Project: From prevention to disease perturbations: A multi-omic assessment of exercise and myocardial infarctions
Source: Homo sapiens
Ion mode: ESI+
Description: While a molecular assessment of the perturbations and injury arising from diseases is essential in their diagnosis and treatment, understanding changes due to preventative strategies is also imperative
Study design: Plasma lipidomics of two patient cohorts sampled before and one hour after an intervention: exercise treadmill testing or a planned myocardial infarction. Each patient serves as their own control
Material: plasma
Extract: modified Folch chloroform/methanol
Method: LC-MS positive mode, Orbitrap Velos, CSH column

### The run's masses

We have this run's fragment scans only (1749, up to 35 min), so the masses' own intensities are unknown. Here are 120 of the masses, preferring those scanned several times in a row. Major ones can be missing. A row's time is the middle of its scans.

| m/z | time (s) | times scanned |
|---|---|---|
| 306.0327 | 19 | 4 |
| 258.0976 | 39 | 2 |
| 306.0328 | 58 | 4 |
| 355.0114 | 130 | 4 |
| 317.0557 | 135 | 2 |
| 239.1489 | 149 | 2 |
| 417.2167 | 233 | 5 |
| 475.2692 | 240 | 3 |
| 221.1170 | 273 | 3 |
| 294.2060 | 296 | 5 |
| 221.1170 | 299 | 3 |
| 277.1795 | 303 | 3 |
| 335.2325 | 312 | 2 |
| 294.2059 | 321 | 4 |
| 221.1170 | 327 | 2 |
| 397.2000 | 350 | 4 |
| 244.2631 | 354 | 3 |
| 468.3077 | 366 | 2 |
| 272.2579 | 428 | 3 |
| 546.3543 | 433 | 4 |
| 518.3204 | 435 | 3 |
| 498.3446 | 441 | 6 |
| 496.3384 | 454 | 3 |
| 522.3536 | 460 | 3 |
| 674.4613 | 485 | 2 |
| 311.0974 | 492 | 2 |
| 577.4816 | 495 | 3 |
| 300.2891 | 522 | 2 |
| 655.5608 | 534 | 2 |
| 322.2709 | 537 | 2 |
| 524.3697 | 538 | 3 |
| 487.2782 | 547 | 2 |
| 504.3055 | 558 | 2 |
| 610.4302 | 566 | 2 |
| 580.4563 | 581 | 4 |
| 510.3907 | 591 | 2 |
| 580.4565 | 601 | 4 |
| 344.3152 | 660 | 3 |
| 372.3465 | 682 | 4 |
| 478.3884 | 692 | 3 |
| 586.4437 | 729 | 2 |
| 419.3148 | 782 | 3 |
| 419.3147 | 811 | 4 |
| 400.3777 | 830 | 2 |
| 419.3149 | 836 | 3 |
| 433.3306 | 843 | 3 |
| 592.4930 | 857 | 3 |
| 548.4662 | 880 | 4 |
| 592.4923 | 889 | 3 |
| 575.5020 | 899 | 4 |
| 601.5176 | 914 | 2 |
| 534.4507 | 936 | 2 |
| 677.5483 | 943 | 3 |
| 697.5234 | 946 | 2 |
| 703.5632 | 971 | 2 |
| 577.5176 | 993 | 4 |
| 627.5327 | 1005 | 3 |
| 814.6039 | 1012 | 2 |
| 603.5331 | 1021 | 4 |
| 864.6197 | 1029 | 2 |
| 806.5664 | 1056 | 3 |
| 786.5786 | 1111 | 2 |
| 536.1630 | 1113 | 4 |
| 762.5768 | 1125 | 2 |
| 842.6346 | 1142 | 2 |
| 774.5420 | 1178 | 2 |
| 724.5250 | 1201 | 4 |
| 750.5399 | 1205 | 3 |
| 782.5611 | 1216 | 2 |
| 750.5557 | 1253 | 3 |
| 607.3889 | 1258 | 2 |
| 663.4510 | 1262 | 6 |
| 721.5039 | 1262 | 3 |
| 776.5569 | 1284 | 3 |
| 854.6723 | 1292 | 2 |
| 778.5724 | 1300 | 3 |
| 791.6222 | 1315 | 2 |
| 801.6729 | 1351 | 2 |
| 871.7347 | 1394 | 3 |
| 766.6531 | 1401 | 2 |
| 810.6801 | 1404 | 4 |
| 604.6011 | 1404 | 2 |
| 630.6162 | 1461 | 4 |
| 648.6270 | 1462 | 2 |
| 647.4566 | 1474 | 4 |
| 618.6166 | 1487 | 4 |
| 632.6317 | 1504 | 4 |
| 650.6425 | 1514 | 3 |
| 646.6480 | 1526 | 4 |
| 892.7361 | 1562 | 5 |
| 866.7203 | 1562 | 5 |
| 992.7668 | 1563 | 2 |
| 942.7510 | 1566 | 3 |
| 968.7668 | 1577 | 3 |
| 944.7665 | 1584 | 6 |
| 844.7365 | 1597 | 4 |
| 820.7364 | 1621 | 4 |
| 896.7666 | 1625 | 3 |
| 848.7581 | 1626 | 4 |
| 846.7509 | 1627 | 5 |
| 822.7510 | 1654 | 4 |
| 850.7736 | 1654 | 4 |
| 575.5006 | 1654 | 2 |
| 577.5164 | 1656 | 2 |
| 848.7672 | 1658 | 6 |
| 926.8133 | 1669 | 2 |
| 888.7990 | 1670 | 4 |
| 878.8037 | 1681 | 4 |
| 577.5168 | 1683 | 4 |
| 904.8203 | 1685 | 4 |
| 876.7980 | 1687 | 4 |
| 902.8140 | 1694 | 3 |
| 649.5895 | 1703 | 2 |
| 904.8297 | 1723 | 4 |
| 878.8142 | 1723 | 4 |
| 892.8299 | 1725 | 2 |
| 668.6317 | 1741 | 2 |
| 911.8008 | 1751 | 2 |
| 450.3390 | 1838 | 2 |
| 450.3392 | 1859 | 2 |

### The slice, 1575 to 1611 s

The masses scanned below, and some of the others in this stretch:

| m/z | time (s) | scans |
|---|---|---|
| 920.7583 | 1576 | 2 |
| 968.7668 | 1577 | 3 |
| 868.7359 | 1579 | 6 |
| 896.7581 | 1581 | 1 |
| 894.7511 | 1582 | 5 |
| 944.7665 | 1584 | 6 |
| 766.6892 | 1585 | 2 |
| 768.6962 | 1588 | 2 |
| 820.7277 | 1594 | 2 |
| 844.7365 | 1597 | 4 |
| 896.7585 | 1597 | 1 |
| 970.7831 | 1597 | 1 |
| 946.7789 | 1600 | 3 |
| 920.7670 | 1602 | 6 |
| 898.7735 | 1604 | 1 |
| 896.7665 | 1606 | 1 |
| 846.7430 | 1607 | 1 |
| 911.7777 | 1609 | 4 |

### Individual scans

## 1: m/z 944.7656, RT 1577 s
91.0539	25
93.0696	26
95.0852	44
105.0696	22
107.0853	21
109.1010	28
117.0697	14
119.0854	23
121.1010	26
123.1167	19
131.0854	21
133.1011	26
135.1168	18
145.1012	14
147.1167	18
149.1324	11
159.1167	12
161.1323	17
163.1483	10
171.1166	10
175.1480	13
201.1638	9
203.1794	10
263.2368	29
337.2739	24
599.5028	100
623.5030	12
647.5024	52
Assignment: Lipid: TG 58:10 (C61H98O6, [M+NH4]+).
Assigned peaks: 647.5024 C43H67O4+; 623.5030 C41H67O4+; 599.5028 C39H67O4+; 337.2739 C21H37O3+; 263.2368 C18H31O+; 203.1794 C15H23+; 201.1638 C15H21+; 175.1480 C13H19+; 171.1166 C13H15+; 163.1483 C12H19+; 161.1323 C12H17+; 159.1167 C12H15+; 149.1324 C11H17+; 147.1167 C11H15+; 145.1012 C11H13+; 135.1168 C10H15+; 133.1011 C10H13+; 131.0854 C10H11+; 123.1167 C9H15+; 121.1010 C9H13+; 119.0854 C9H11+; 117.0697 C9H9+; 109.1010 C8H13+; 107.0853 C8H11+; 105.0696 C8H9+; 95.0852 C7H11+; 93.0696 C7H9+; 91.0539 C7H7+

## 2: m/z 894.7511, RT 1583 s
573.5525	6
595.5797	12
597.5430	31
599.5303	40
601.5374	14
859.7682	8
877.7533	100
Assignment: Ion formula probably C57H100NO6+.
Assigned peaks: 877.7533 C57H99NO5+•; 601.5374 C36H73O6+; 597.5430 C37H73O5+; 595.5797 C42H75O+

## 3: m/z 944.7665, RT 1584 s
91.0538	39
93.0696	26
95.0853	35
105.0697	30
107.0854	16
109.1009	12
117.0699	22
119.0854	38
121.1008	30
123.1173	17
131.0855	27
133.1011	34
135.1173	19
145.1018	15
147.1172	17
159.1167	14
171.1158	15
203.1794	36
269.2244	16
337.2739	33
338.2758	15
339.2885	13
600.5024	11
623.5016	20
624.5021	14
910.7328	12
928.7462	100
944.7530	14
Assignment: Composition C61H102NO6+; not identified further. Class: Glycerolipids.
Assigned peaks: 623.5016 C41H67O4+; 339.2885 C21H39O3+; 337.2739 C21H37O3+; 203.1794 C15H23+; 171.1158 C13H15+; 159.1167 C12H15+; 147.1172 C11H15+; 145.1018 C11H13+; 135.1173 C10H15+; 133.1011 C10H13+; 131.0855 C10H11+; 123.1173 C9H15+; 121.1008 C9H13+; 119.0854 C9H11+; 117.0699 C9H9+; 109.1009 C8H13+; 107.0854 C8H11+; 105.0697 C8H9+; 95.0853 C7H11+; 93.0696 C7H9+; 91.0538 C7H7+

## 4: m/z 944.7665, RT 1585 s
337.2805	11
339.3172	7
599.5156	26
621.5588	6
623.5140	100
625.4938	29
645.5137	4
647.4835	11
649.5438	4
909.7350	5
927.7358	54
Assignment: Ion formula probably C61H102NO6+. A better scan would help confirm this.

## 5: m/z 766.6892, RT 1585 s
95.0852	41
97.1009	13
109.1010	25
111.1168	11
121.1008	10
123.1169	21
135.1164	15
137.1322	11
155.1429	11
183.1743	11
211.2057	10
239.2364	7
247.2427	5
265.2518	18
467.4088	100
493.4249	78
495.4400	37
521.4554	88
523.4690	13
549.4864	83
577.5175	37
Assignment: Level 3: TG 44:1 | C47H88O6 | [M+NH4]+.
Assigned peaks: 577.5175 C37H69O4+; 549.4864 C35H65O4+; 521.4554 C33H61O4+; 495.4400 C31H59O4+; 493.4249 C31H57O4+; 467.4088 C29H55O4+; 265.2518 C18H33O+; 247.2427 C18H31+; 239.2364 C16H31O+; 211.2057 C14H27O+; 183.1743 C12H23O+; 155.1429 C10H19O+; 137.1322 C10H17+; 135.1164 C10H15+; 123.1169 C9H15+; 121.1008 C9H13+; 111.1168 C8H15+; 109.1010 C8H13+; 97.1009 C7H13+; 95.0852 C7H11+

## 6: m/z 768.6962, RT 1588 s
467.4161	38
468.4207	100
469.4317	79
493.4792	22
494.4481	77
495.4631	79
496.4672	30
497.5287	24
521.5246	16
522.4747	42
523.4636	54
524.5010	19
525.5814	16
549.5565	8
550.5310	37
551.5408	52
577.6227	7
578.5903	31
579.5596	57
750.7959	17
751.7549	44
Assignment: Ion formula probably C47H92NO6+. The selected precursor is its M+2 isotope peak.

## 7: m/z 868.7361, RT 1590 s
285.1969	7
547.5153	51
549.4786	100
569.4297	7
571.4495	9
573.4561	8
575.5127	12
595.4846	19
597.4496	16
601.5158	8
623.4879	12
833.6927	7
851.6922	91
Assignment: Composition C55H98NO6+; not identified further. A better scan would help confirm this.

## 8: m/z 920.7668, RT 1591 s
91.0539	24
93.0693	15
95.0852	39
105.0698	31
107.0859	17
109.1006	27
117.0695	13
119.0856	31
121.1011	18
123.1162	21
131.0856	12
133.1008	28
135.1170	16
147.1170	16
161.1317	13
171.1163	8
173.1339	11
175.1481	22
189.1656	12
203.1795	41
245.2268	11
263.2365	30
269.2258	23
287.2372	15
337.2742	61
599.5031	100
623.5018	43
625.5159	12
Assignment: Level 3: TG 56:8 | C59H98O6 | [M+NH4]+. Sum composition; the individual chains are not resolved.
Assigned peaks: 623.5018 C41H67O4+; 599.5031 C39H67O4+; 337.2742 C21H37O3+; 287.2372 C20H31O+; 269.2258 C20H29+; 263.2365 C18H31O+; 245.2268 C18H29+; 203.1795 C15H23+; 175.1481 C13H19+; 171.1163 C13H15+; 161.1317 C12H17+; 147.1170 C11H15+; 135.1170 C10H15+; 133.1008 C10H13+; 131.0856 C10H11+; 123.1162 C9H15+; 121.1011 C9H13+; 119.0856 C9H11+; 117.0695 C9H9+; 109.1006 C8H13+; 107.0859 C8H11+; 105.0698 C8H9+; 95.0852 C7H11+; 93.0693 C7H9+; 91.0539 C7H7+

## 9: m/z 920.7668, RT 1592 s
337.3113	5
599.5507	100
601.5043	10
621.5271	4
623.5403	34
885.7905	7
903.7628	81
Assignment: Ion formula probably C59H102NO6+.

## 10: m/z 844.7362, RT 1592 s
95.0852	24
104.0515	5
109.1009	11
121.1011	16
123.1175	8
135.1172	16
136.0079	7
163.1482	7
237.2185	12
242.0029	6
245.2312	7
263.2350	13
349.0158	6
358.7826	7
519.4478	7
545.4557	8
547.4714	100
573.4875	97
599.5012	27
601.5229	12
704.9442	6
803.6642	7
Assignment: Lipid: TG 50:4 (C53H94O6, [M+NH4]+).
Assigned peaks: 599.5012 C39H67O4+; 573.4875 C37H65O4+; 547.4714 C35H63O4+; 545.4557 C35H61O4+; 163.1482 C12H19+; 135.1172 C10H15+; 123.1175 C9H15+; 121.1011 C9H13+; 109.1009 C8H13+; 95.0852 C7H11+

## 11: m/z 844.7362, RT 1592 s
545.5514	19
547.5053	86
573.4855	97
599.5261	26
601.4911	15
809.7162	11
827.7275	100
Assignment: Composition C53H98NO6+; not identified further.

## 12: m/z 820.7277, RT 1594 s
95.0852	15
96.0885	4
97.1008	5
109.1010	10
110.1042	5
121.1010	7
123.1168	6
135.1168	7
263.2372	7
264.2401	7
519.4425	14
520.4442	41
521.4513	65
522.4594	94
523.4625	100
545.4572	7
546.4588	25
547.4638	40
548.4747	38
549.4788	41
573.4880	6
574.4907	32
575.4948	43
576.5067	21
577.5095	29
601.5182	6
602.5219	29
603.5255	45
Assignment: Fragments with one fitting formula: 135.1168 C10H15+, 123.1168 C9H15+, 121.1010 C9H13+, 109.1010 C8H13+, 95.0852 C7H11+. No formula scored well. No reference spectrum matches.

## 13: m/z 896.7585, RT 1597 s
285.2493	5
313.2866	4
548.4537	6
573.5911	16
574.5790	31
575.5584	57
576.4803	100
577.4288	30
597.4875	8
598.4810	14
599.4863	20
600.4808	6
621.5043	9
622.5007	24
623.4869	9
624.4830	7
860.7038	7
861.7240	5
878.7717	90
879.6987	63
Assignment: Ion formula probably C57H100NO6+. The selected precursor is its M+2 isotope peak.

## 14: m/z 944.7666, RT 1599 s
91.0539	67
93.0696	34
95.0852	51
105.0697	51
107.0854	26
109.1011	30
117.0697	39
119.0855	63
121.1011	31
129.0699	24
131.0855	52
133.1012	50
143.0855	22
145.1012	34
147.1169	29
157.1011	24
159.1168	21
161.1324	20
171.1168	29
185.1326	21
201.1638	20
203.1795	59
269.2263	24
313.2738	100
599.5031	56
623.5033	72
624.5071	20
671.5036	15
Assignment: [M+NH4]+ of TG 58:10, C61H98O6 (rule-based lipid annotation).
Assigned peaks: 671.5036 C45H67O4+; 623.5033 C41H67O4+; 599.5031 C39H67O4+; 313.2738 C19H37O3+; 269.2263 C20H29+; 203.1795 C15H23+; 201.1638 C15H21+; 185.1326 C14H17+; 171.1168 C13H15+; 161.1324 C12H17+; 159.1168 C12H15+; 157.1011 C12H13+; 147.1169 C11H15+; 145.1012 C11H13+; 143.0855 C11H11+; 133.1012 C10H13+; 131.0855 C10H11+; 129.0699 C10H9+; 121.1011 C9H13+; 119.0855 C9H11+; 117.0697 C9H9+; 109.1011 C8H13+; 107.0854 C8H11+; 105.0697 C8H9+; 95.0852 C7H11+; 93.0696 C7H9+; 91.0539 C7H7+

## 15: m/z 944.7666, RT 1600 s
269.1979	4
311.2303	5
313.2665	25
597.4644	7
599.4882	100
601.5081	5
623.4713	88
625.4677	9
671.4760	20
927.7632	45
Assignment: Ion formula probably C61H102NO6+. Class: Glycerolipids.
Assigned peaks: 927.7632 C61H101NO5+•; 599.4882 C38H65NO4+•; 597.4644 C42H61O2+

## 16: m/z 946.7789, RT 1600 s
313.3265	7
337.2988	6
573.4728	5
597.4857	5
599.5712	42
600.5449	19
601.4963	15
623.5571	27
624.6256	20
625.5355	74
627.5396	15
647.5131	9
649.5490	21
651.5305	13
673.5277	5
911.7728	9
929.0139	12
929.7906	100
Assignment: Ion formula probably C61H104NO6+. A better scan would help confirm this.

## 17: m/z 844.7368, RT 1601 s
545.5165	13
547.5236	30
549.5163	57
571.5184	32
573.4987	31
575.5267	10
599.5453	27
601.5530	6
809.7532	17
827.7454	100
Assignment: Composition C53H98NO6+; not identified further. A better scan would help confirm this.

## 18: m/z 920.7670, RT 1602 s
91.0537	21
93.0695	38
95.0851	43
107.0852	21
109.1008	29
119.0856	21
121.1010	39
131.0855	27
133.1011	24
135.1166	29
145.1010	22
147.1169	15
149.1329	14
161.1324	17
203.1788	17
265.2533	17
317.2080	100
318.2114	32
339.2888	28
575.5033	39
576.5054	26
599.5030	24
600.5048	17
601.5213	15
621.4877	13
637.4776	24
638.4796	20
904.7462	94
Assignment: [M+NH4]+ of TG 56:8, C59H98O6 (rule-based lipid annotation).
Assigned peaks: 638.4796 C40H64NO5+; 621.4877 C41H65O4+; 601.5213 C42H67NO+•; 599.5030 C39H67O4+; 575.5033 C37H67O4+; 339.2888 C21H39O3+; 265.2533 C18H33O+; 203.1788 C15H23+; 161.1324 C12H17+; 149.1329 C11H17+; 147.1169 C11H15+; 145.1010 C11H13+; 135.1166 C10H15+; 133.1011 C10H13+; 131.0855 C10H11+; 121.1010 C9H13+; 119.0856 C9H11+; 109.1008 C8H13+; 107.0852 C8H11+; 95.0851 C7H11+; 93.0695 C7H9+; 91.0537 C7H7+

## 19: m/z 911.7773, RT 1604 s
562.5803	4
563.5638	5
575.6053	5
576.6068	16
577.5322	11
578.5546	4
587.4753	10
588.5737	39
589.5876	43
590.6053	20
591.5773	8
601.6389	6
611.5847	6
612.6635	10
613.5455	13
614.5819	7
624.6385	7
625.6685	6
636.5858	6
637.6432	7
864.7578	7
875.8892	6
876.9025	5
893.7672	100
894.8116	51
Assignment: Ion formula probably C57H103N2O6+. Another ion of the same compound would help confirm this.

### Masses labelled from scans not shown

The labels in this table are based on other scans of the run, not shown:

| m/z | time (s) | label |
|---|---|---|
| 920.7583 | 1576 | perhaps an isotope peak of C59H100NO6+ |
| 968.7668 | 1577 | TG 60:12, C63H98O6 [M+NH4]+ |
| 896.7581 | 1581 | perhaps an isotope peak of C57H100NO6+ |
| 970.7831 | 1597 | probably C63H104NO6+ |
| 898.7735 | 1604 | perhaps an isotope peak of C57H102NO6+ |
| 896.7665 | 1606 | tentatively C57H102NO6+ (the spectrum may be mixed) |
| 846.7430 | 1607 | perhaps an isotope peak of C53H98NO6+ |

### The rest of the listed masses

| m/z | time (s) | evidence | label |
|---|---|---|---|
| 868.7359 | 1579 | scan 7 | probably C55H98NO6+ |
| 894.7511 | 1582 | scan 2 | tentatively C57H100NO6+ |
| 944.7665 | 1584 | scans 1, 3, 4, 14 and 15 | TG 58:10, C61H98O6 [M+NH4]+ |
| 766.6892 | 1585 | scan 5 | TG 44:1, C47H88O6 [M+NH4]+ |
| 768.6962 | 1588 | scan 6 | perhaps an isotope peak of C47H92NO6+ |
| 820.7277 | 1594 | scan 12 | not assigned |
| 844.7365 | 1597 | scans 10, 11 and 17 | TG 50:4, C53H94O6 [M+NH4]+ |
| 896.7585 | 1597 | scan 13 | perhaps an isotope peak of C57H100NO6+ |
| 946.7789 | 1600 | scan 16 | tentatively C61H104NO6+ |
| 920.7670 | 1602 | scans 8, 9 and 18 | TG 56:8, C59H98O6 [M+NH4]+ |
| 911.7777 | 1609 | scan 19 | tentatively C57H103N2O6+ |